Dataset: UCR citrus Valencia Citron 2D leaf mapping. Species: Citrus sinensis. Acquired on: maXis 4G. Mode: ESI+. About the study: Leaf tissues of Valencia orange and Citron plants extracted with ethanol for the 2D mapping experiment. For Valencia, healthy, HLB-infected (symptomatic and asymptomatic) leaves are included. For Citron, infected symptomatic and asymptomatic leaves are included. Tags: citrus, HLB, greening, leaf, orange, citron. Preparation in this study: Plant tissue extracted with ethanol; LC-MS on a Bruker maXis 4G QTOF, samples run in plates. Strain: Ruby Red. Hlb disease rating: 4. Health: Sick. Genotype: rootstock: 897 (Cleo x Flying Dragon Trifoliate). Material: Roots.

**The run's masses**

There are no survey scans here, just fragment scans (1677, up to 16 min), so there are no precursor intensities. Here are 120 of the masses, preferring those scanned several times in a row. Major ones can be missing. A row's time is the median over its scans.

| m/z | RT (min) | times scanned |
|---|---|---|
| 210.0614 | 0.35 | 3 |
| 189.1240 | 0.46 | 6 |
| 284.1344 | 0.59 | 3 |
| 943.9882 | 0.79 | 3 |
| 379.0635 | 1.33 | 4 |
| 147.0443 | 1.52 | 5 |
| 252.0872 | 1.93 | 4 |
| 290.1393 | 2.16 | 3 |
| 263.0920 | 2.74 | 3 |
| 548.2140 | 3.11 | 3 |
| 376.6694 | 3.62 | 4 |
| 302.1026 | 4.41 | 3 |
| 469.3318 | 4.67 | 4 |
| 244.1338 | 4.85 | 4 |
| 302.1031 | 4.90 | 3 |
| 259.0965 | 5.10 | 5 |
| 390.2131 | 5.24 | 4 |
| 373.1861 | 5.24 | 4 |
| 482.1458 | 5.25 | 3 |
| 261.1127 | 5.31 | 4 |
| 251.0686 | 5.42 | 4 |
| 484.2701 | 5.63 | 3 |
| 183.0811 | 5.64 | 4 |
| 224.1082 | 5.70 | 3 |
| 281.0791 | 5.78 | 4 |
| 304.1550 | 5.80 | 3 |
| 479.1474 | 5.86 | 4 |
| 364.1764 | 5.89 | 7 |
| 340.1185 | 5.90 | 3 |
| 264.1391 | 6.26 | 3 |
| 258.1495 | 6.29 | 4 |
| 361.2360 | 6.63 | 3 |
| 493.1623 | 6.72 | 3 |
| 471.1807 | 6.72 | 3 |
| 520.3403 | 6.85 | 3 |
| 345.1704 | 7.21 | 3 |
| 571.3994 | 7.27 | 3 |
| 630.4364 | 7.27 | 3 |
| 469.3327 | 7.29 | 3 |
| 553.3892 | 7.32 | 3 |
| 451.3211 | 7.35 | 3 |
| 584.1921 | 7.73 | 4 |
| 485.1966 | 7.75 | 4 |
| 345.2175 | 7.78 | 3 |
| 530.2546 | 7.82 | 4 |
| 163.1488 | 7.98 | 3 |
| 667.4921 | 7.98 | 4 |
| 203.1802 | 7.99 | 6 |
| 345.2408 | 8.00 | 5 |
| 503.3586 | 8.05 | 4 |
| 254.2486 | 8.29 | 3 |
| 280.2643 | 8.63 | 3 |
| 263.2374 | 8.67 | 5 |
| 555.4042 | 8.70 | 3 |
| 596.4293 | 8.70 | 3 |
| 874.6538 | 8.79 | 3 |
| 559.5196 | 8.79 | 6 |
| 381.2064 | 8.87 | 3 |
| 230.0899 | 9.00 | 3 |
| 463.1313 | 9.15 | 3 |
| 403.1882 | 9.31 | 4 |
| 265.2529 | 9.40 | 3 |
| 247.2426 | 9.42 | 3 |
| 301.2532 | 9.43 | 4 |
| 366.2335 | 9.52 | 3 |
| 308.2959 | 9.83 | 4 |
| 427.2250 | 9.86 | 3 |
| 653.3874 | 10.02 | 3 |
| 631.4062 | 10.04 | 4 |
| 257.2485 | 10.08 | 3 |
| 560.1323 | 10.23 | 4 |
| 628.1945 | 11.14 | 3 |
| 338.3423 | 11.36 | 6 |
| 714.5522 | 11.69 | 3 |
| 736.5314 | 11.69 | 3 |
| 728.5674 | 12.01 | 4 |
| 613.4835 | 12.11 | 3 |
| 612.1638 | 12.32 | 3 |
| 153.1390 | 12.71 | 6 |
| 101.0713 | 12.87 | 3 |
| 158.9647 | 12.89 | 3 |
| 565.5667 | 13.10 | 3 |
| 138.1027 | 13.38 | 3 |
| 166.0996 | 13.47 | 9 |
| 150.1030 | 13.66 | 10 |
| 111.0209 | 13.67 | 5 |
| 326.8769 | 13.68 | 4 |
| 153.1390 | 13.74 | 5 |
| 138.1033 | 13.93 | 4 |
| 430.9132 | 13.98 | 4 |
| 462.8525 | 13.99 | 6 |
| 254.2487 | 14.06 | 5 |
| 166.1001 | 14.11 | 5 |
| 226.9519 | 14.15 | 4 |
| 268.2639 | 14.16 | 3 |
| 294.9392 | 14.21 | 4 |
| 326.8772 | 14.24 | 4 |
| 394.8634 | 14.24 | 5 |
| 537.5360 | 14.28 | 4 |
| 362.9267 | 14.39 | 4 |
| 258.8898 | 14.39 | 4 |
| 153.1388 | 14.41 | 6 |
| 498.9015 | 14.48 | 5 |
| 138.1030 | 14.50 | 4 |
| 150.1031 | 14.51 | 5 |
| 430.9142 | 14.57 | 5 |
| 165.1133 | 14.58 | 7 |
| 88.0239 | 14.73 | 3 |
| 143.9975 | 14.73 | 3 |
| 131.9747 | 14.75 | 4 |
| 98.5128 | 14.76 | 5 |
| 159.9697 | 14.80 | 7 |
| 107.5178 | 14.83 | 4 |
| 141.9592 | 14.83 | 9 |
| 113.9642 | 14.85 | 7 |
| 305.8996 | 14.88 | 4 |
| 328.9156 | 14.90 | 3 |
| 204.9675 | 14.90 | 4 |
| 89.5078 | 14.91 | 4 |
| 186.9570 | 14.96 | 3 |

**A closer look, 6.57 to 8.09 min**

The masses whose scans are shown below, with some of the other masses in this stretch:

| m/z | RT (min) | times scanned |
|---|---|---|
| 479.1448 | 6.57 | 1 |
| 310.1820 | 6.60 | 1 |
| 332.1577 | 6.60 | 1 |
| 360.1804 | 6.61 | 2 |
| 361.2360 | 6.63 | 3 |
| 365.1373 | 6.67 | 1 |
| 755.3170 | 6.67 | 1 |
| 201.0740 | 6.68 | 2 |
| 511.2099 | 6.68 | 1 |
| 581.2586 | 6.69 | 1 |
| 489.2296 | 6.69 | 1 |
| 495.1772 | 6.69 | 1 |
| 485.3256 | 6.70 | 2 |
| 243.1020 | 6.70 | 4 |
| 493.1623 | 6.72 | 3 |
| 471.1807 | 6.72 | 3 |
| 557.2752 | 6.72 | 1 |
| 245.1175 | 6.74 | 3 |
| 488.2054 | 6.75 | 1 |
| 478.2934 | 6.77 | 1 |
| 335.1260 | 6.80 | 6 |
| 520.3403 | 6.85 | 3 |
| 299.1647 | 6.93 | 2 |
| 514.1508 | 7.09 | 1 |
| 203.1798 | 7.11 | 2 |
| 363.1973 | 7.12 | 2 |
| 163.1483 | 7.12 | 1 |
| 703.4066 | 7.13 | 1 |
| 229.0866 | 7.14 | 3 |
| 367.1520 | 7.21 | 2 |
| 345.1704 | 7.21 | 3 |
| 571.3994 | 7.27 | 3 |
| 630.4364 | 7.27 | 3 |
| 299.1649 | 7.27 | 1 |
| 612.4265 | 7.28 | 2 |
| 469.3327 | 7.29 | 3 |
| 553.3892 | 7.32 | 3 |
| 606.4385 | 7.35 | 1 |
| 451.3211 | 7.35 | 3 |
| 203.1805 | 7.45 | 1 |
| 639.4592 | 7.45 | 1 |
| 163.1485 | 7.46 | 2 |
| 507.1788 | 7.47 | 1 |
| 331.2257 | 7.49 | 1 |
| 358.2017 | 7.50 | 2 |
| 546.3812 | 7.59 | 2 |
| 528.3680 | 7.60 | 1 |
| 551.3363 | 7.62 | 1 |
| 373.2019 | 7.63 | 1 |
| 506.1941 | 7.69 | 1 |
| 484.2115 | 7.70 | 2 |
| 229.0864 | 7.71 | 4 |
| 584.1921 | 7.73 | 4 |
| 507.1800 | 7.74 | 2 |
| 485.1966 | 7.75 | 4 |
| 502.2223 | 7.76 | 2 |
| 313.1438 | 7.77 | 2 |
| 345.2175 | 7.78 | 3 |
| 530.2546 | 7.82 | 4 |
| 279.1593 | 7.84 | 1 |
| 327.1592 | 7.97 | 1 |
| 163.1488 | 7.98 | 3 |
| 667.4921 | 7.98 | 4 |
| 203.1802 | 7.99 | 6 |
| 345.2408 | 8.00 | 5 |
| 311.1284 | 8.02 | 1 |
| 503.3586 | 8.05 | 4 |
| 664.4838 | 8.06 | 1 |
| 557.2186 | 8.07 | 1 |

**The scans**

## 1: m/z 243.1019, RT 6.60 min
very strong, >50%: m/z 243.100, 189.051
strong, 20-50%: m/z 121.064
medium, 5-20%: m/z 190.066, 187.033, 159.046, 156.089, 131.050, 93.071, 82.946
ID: Ion formula C15H15O3+; adduct and structure open.

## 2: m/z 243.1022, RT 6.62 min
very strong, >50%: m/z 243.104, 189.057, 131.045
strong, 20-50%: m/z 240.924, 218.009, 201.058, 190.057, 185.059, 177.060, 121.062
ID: Ion formula C15H15O3+; adduct and structure open. This scan alone may not settle the call. Some main peaks are unassigned, so the spectrum may be mixed.

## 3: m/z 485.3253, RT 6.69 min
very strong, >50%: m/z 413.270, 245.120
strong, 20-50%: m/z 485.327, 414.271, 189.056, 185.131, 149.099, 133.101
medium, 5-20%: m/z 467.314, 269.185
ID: Ion formula C30H45O5+; adduct and structure open.
Annotated peaks: m/z 133.101 C10H13+; m/z 185.131 C14H17+; m/z 189.056 C11H9O3+; m/z 413.270 C26H37O4+ loss of C4H8O; m/z 467.314 C30H43O4+ loss of H2O; m/z 485.327 precursor

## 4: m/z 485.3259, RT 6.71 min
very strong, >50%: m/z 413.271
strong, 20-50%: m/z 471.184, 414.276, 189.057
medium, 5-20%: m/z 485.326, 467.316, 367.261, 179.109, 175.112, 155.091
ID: Ion formula C30H45O5+; adduct and structure open.
Annotated peaks: m/z 175.112 C12H15O+; m/z 367.261 C25H35O2+; m/z 413.271 C26H37O4+ loss of C4H8O; m/z 467.316 C30H43O4+ loss of H2O; m/z 485.326 precursor

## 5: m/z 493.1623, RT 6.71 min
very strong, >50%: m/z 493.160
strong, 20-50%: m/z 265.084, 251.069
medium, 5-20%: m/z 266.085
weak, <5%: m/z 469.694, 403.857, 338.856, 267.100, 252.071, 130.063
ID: Ion C29H26NaO6+, likely [M+Na]+ of C29H26O6; structure open. This scan alone may not settle the call.

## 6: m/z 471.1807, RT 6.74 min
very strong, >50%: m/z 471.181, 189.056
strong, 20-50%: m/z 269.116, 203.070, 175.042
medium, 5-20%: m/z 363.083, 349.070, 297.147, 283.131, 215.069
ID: Elutes with scan 5, and together they fit one molecule, C29H26O6, as [M+Na]+ there and [M+H]+ here. That would make the ion C29H27O6+.
Annotated peaks: m/z 189.056 C11H9O3+; m/z 203.070 C12H11O3+; m/z 215.069 C13H11O3+; m/z 269.116 C17H17O3+; m/z 283.131 C18H19O3+; m/z 297.147 C19H21O3+; m/z 349.070 C20H13O6+; m/z 363.083 C21H15O6+; m/z 471.181 precursor

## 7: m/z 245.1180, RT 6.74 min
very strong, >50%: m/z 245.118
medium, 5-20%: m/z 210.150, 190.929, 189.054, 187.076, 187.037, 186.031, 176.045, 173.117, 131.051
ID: Tentatively Osthole, COc1ccc2ccc(=O)oc2c1CC=C(C)C or a related isomer (C15H16O3, [M+H]+).

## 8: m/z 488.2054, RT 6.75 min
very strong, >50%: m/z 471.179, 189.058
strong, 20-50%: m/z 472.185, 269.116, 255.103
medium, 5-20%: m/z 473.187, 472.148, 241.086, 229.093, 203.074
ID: Elutes with scan 5, and together they fit one molecule, C29H26O6, as [M+Na]+ there and [M+NH4]+ here. The ion is then C29H30NO6+.
Annotated peaks: m/z 241.086 C15H13O3+; m/z 269.116 C17H17O3+; m/z 471.179 C29H27O6+ loss of NH3

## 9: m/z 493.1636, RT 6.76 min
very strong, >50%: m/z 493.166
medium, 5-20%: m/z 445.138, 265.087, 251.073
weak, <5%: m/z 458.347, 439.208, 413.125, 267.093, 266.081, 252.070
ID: Tentative composition C29H26NaO6+. This scan alone may not settle the call.

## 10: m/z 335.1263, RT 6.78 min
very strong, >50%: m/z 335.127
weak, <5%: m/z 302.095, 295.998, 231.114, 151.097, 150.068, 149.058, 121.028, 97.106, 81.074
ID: Ion formula C19H20NaO4+; adduct and structure open. This ion alone may not settle the call.

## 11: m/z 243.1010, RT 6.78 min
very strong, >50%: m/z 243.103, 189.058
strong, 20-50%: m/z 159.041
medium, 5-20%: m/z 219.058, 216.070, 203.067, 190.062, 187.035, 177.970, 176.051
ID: Tentative composition C15H15O3+.

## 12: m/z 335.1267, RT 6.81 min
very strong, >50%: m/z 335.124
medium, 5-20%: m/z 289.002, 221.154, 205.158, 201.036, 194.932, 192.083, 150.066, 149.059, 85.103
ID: Tentative composition C19H20NaO4+. This ion alone may not settle the call.

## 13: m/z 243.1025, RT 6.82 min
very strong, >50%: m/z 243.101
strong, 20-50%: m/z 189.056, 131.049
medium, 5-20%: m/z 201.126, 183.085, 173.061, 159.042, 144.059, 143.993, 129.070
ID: Ion C15H15O3+, likely [M+H]+ of C15H14O3; structure open. Class: Coumarins and derivatives.
Possible structures (probability): Auraptenol, C=C(C)C(O)Cc1c(OC)ccc2ccc(=O)oc12 as [M+H-H2O]+ (8%); Meranzin, COc1ccc2ccc(=O)oc2c1CC(O)C(C)(C)O as [M+H-2H2O]+ (7%); Micromarin F, COc1ccc2ccc(=O)oc2c1CC=C(C)CO as [M+H-H2O]+ (4%); 8-(2,3-dihydroxypentyl)-7-methoxychromen-2-one, CCC(O)C(O)Cc1c(OC)ccc2ccc(=O)oc12 as [M+H-2H2O]+ (4%); something else (77%)
Annotated peaks: m/z 129.070 C10H9+; m/z 131.049 C9H7O+; m/z 173.061 C11H9O2+ loss of C4H6O; m/z 189.056 C11H9O3+ loss of C4H6; m/z 243.101 precursor

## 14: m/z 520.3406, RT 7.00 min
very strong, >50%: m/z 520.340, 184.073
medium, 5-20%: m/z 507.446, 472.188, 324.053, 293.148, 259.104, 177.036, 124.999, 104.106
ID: Lipid: LPC 18:2 (C26H50NO7P, [M+H]+).
Annotated peaks: m/z 104.106 C5H14NO+; m/z 124.999 C2H6O4P+; m/z 184.073 C5H15NO4P+; m/z 520.340 precursor

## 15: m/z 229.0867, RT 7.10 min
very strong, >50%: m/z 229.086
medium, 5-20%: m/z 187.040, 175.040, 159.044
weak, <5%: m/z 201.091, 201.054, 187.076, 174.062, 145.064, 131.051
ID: Ion formula C14H13O3+; adduct and structure open.
Annotated peaks: m/z 145.064 C10H9O+ loss of C4H4O2; m/z 159.044 C10H7O2+ loss of C4H6O; m/z 175.040 C10H7O3+ loss of C4H6; m/z 187.040 C11H7O3+ loss of C3H6; m/z 187.076 C12H11O2+ loss of C2H2O; m/z 201.054 C12H9O3+ loss of C2H4; m/z 201.091 C13H13O2+ loss of CO; m/z 229.086 precursor

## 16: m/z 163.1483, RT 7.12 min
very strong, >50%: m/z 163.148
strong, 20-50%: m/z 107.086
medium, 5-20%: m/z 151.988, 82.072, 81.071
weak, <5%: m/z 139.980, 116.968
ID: Ion formula C12H19+; adduct and structure open.
Possible structures for C12H20O [M+H-H2O]+ (probability): 2-ethenyl-1,3,3-trimethylbicyclo[2.2.1]heptan-2-ol, C=CC1(O)C2(C)CCC(C2)C1(C)C (13%); 3,5-dimethyladamantan-1-ol, CC12CC3CC(C)(C1)CC(O)(C3)C2 (7%); 1,3-dimethyladamantan-2-ol, CC12CC3CC(C1)CC(C)(C3)C2O (4%); something else (76%)
Annotated peaks: m/z 81.071 C6H9+ loss of C6H10; m/z 107.086 C8H11+ loss of C4H8; m/z 163.148 precursor

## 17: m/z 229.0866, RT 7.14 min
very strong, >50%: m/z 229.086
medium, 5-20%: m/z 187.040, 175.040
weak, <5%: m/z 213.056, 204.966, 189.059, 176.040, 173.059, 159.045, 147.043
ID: Ion formula C14H13O3+; adduct and structure open. Class: Coumarins and derivatives.
Annotated peaks: m/z 147.043 C9H7O2+ loss of C5H6O; m/z 159.045 C10H7O2+ loss of C4H6O; m/z 173.059 C11H9O2+ loss of C3H4O; m/z 175.040 C10H7O3+ loss of C4H6; m/z 187.040 C11H7O3+ loss of C3H6; m/z 213.056 C13H9O3+ loss of CH4; m/z 229.086 precursor

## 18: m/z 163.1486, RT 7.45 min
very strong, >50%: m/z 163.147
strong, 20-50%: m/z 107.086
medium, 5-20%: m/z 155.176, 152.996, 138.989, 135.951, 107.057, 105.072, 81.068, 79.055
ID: Ion formula C12H19+; adduct and structure open.
Annotated peaks: m/z 79.055 C6H7+ loss of C6H12; m/z 107.086 C8H11+ loss of C4H8; m/z 163.147 precursor

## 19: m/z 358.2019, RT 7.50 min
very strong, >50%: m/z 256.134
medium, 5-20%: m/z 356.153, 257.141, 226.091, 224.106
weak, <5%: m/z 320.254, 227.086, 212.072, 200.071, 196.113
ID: Ion formula C21H28NO4+; adduct and structure open.
Annotated peaks: m/z 224.106 C15H14NO+; m/z 227.086 C18H11+; m/z 256.134 C16H18NO2+

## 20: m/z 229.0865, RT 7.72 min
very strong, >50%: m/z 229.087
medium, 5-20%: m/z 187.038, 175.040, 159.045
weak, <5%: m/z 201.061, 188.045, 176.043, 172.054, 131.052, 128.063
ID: Ion formula C14H13O3+; adduct and structure open.
Annotated peaks: m/z 159.045 C10H7O2+ loss of C4H6O; m/z 175.040 C10H7O3+ loss of C4H6; m/z 187.038 C11H7O3+ loss of C3H6; m/z 229.087 precursor

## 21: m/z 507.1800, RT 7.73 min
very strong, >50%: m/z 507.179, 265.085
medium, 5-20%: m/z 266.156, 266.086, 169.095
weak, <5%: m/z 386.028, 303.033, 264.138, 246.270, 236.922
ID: Tentative composition C30H28NaO6+.

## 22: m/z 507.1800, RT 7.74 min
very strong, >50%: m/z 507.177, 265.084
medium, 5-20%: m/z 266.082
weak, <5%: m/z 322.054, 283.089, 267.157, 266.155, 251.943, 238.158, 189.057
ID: Ion formula C30H28NaO6+; adduct and structure open. This ion alone may not settle the call.

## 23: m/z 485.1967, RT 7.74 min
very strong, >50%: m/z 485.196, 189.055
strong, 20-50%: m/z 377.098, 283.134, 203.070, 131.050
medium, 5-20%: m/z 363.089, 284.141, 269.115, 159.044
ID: Tentative composition C30H29O6+.
Annotated peaks: m/z 131.050 C9H7O+; m/z 159.044 C10H7O2+; m/z 189.055 C11H9O3+; m/z 203.070 C12H11O3+; m/z 269.115 C17H17O3+; m/z 283.134 C18H19O3+; m/z 363.089 C21H15O6+; m/z 377.098 C22H17O6+; m/z 485.196 precursor

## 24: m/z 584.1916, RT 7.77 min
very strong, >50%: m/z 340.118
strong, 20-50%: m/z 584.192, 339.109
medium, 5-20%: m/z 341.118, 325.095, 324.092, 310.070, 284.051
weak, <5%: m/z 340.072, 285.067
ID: Tentatively Cn1c2c(OC3c4c(ccc5ccc(=O)oc45)OC(C)(C)C3O)c(O)ccc2c(=O)c2c(O)cc3c(c21)C=CC(C)(C)O3 or a related isomer (C33H29NO9, [M+H]+).
Possible structures for C33H29NO9 [M+H]+ (probability): Cn1c2c(OC3c4c(ccc5ccc(=O)oc45)OC(C)(C)C3O)c(O)ccc2c(=O)c2c(O)cc3c(c21)C=CC(C)(C)O3 (41%); something else (59%)
Annotated peaks: m/z 310.070 C17H12NO5+; m/z 340.118 C19H18NO5+; m/z 341.118 C23H17O3+; m/z 584.192 precursor

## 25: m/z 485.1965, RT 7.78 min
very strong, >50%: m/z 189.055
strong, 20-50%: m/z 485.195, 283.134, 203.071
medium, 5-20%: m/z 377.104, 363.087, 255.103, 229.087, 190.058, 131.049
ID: Ion C30H29O6+, likely [M+H]+ of C30H28O6; structure open.
Annotated peaks: m/z 131.049 C9H7O+; m/z 189.055 C11H9O3+; m/z 203.071 C12H11O3+; m/z 229.087 C14H13O3+; m/z 255.103 C16H15O3+; m/z 283.134 C18H19O3+; m/z 363.087 C21H15O6+; m/z 377.104 C22H17O6+; m/z 485.195 precursor

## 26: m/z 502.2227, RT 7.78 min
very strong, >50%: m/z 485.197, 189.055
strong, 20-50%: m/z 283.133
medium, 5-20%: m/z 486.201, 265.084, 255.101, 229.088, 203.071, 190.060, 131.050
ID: Elutes with scan 25, and the two masses fit one molecule, C30H28O6, as [M+H]+ there and [M+NH4]+ here. So this ion is probably C30H32NO6+.
Annotated peaks: m/z 131.050 C9H7O+; m/z 189.055 C11H9O3+; m/z 203.071 C12H11O3+; m/z 255.101 C16H15O3+; m/z 265.084 C17H13O3+; m/z 283.133 C18H19O3+; m/z 485.197 C30H29O6+ loss of NH3

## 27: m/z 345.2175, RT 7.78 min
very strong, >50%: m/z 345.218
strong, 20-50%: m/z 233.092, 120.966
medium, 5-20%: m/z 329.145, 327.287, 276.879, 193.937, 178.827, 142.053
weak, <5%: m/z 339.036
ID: Tentative composition C16H35NaO4P+.

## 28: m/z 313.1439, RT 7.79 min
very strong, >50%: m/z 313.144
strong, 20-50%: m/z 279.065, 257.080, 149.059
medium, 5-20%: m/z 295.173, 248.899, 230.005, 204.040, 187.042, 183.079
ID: Ion C19H21O4+, likely [M+H]+ of C19H20O4; structure open.

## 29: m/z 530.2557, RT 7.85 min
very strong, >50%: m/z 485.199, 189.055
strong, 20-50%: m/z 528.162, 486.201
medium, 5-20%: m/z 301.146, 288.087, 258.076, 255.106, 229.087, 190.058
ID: Precursor loses C2H7N to 485.199.

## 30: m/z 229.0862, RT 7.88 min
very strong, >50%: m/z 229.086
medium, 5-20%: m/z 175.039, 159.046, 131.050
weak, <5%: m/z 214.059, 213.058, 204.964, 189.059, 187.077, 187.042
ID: Ion formula C14H13O3+; adduct and structure open. This scan alone may not settle the call.

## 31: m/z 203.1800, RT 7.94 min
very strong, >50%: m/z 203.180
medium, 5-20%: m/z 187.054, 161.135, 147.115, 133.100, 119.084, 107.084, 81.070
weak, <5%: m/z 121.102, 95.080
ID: Ion formula C15H23+; adduct and structure open.

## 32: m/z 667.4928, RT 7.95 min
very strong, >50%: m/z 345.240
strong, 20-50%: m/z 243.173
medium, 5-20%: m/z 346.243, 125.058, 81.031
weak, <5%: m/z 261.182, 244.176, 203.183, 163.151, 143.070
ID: Tentative composition C40H68NaO6+.
Annotated peaks: m/z 81.031 C3H6NaO+; m/z 125.058 C5H10NaO2+

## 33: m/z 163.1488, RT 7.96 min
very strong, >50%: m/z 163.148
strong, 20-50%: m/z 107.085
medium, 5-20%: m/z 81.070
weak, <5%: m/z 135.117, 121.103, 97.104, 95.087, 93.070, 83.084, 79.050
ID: Ion formula C12H19+; adduct and structure open.
Annotated peaks: m/z 81.070 C6H9+ loss of C6H10; m/z 93.070 C7H9+ loss of C5H10; m/z 95.087 C7H11+ loss of C5H8; m/z 107.085 C8H11+ loss of C4H8; m/z 135.117 C10H15+ loss of C2H4; m/z 163.148 precursor

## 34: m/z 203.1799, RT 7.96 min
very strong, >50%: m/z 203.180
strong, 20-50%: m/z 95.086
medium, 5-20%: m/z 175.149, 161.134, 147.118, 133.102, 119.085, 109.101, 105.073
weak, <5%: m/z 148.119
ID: Ion formula C15H23+; adduct and structure open.
Annotated peaks: m/z 95.086 C7H11+; m/z 109.101 C8H13+ loss of C7H10; m/z 119.085 C9H11+ loss of C6H12; m/z 133.102 C10H13+ loss of C5H10; m/z 147.118 C11H15+ loss of C4H8; m/z 175.149 C13H19+ loss of C2H4; m/z 203.180 precursor

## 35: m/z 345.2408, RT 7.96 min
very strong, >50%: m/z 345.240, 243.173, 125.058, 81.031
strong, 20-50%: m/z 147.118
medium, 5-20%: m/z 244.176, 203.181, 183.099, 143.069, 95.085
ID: Ion C20H34NaO3+, likely [M+Na]+ of C20H34O3; structure open.
Possible structures for C20H34O3 [M+Na]+ (probability): CC(C)CC(=O)OC1CC2(C)OC(C)(C)C1CC1C(C)CCC12 (11%); CC1=CCC2(C)CCC(O)(C(C)C)C2C(OC(=O)CC(C)C)C1 (5%); CCC(C)C(=O)OC(C)(C)C12CC3CC(C1)C(C(C)(C)O)(C3)C2 (4%); something else (80%)
Annotated peaks: m/z 81.031 C3H6NaO+; m/z 95.085 C7H11+; m/z 125.058 C5H10NaO2+; m/z 183.099 C8H16NaO3+; m/z 203.181 C15H23+; m/z 345.240 precursor

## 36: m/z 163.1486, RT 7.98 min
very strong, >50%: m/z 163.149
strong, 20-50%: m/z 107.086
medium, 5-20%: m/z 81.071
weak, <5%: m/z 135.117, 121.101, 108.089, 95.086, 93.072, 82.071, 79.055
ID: Ion formula C12H19+; adduct and structure open.
Annotated peaks: m/z 79.055 C6H7+ loss of C6H12; m/z 81.071 C6H9+ loss of C6H10; m/z 95.086 C7H11+ loss of C5H8; m/z 107.086 C8H11+ loss of C4H8; m/z 121.101 C9H13+ loss of C3H6; m/z 163.149 precursor

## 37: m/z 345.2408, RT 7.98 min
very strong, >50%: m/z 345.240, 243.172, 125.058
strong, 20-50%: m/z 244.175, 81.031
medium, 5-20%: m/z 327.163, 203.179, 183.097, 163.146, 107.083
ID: Ion C20H34NaO3+, likely [M+Na]+ of C20H34O3; structure open.
Possible structures for C20H34O3 [M+Na]+ (probability): CC(C)CC(=O)OC1CC2(C)OC(C)(C)C1CC1C(C)CCC12 (11%); CC1=CCC2(C)CCC(O)(C(C)C)C2C(OC(=O)CC(C)C)C1 (5%); CCC(C)C(=O)OC(C)(C)C12CC3CC(C1)C(C(C)(C)O)(C3)C2 (4%); something else (80%)
Annotated peaks: m/z 81.031 C3H6NaO+; m/z 203.179 C15H23+; m/z 243.172 C15H24NaO+; m/z 345.240 precursor

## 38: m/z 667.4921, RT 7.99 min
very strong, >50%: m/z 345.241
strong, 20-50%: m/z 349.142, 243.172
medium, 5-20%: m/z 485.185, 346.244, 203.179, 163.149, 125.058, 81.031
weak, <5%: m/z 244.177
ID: Appears at about the same time as scan 35, and the two masses fit one molecule, C20H34O3, as [M+Na]+ there and [2M+Na]+ here. The ion is then C40H68NaO6+.
Annotated peaks: m/z 81.031 C3H6NaO+; m/z 125.058 C5H10NaO2+; m/z 163.149 C12H19+; m/z 203.179 C15H23+

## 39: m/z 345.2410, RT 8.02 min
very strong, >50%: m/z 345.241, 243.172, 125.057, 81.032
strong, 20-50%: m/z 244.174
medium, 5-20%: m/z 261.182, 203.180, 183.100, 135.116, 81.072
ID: Ion C20H34NaO3+, likely [M+Na]+ of C20H34O3; structure open.
Possible structures for C20H34O3 [M+Na]+ (probability): CC(C)CC(=O)OC1CC2(C)OC(C)(C)C1CC1C(C)CCC12 (11%); CC1=CCC2(C)CCC(O)(C(C)C)C2C(OC(=O)CC(C)C)C1 (5%); CCC(C)C(=O)OC(C)(C)C12CC3CC(C1)C(C(C)(C)O)(C3)C2 (4%); something else (80%)
Annotated peaks: m/z 81.032 C3H6NaO+; m/z 125.057 C5H10NaO2+; m/z 135.116 C10H15+; m/z 183.100 C8H16NaO3+; m/z 203.180 C15H23+; m/z 345.241 precursor

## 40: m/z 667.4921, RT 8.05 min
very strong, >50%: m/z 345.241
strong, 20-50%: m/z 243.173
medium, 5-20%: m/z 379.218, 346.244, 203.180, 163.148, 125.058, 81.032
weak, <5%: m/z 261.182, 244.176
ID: Appears at about the same time as scan 35, and together they fit one molecule, C20H34O3, as [M+Na]+ there and [2M+Na]+ here. The ion is then C40H68NaO6+.
Annotated peaks: m/z 125.058 C5H10NaO2+; m/z 163.148 C12H19+; m/z 203.180 C15H23+

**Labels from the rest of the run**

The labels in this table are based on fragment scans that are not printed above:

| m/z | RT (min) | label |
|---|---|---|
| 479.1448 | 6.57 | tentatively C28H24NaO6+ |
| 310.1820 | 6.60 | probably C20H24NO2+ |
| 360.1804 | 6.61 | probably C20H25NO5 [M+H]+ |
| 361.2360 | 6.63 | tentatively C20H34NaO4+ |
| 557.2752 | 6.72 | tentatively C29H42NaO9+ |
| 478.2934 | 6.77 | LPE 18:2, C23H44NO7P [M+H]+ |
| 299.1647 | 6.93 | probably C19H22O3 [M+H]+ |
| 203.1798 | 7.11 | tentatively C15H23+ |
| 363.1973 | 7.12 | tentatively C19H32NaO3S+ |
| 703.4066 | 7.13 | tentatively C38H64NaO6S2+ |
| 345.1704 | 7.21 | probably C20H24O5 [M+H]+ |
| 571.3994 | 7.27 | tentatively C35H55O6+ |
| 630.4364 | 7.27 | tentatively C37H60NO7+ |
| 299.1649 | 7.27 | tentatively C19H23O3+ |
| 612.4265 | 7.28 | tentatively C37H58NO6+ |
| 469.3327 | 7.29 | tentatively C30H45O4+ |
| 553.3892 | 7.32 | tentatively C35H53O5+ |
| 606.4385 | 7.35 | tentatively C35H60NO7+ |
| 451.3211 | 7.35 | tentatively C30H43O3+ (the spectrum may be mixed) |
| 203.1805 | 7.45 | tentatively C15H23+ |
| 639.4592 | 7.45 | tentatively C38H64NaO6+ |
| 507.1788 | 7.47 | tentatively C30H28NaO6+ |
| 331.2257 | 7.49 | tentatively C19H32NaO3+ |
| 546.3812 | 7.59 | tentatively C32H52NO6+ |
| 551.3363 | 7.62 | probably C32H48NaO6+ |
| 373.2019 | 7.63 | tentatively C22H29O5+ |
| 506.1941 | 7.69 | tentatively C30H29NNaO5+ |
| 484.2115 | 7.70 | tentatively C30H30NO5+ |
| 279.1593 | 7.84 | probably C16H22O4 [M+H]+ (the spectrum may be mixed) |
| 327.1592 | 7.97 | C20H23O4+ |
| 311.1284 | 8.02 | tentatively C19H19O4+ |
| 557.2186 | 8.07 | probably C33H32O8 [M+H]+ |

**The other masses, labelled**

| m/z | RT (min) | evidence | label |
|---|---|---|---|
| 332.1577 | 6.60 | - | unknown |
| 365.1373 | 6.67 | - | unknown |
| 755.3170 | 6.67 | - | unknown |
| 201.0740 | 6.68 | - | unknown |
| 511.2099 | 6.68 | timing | probably [2M+Na]+ of the molecule that gives 245.1175 (tentatively Osthole or an isomer) |
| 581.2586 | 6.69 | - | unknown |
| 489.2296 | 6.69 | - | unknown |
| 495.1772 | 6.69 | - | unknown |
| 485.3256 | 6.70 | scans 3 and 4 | C30H45O5+ |
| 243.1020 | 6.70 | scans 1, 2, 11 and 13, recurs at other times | probably C15H14O3 [M+H]+ (perhaps background, or a peak's tail) |
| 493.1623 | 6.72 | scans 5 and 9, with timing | probably [M+Na]+ of the molecule that gives 471.1807 (C29H26O6) |
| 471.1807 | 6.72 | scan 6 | probably C29H26O6 [M+H]+ |
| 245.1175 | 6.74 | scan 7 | tentatively Osthole or an isomer, C15H16O3 [M+H]+ |
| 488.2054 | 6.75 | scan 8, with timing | probably [M+NH4]+ of the molecule that gives 471.1807 (C29H26O6) |
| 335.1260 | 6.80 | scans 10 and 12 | probably C19H20NaO4+ |
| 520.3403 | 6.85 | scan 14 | LPC 18:2, C26H50NO7P [M+H]+ |
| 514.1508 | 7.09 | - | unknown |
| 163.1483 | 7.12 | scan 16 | C12H19+ |
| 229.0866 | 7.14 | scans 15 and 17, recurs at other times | C14H13O3+ (perhaps background, or a peak's tail) |
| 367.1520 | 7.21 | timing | probably [M+Na]+ of the molecule that gives 345.1704 (C20H24O5) |
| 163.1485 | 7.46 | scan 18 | C12H19+ |
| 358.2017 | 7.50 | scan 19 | C21H28NO4+ |
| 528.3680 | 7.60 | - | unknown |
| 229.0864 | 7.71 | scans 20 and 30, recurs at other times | C14H13O3+ (perhaps background, or a peak's tail) |
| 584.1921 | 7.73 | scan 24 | tentatively Cn1c2c(OC3c4c(ccc5ccc(=O)oc45)OC(C)(C)C3O)c(O)ccc2c(=O)c2c(O)cc3c(c21)C=CC(C)(C)O3 or an isomer, C33H29NO9 [M+H]+ |
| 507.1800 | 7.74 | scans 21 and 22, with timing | probably [M+Na]+ of the molecule that gives 485.1966 (C30H28O6) |
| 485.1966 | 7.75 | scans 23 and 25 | probably C30H28O6 [M+H]+ |
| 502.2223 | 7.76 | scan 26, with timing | probably [M+NH4]+ of the molecule that gives 485.1966 (C30H28O6) |
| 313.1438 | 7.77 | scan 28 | probably C19H20O4 [M+H]+ |
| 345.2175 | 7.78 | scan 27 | tentatively C16H35NaO4P+ |
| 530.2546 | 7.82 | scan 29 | unknown |
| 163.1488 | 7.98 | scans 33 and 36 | C12H19+ |
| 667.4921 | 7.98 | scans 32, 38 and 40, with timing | probably [2M+Na]+ of the molecule that gives 345.2408 (C20H34O3) |
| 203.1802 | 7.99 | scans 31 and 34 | probably C15H23+ |
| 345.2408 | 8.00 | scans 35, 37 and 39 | probably C20H34O3 [M+Na]+ |
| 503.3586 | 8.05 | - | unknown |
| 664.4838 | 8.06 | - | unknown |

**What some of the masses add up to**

- At 6.72 min, 3 masses probably come from one molecule, C29H26O6: 471.1807 [M+H]+, 493.1623 [M+Na]+ and 488.2054 [M+NH4]+.
- At 6.74 min, 2 masses probably come from one molecule, tentatively Osthole or an isomer (C15H16O3): 245.1175 [M+H]+ and 511.2099 [2M+Na]+.
- At 7.21 min, 2 masses probably come from one molecule, C20H24O5: 345.1704 [M+H]+ and 367.1520 [M+Na]+.
- At 7.75 min, 3 masses probably come from one molecule, C30H28O6: 485.1966 [M+H]+, 507.1800 [M+Na]+ and 502.2223 [M+NH4]+.
- At 8.00 min, 2 masses probably come from one molecule, C20H34O3: 345.2408 [M+Na]+ and 667.4921 [2M+Na]+.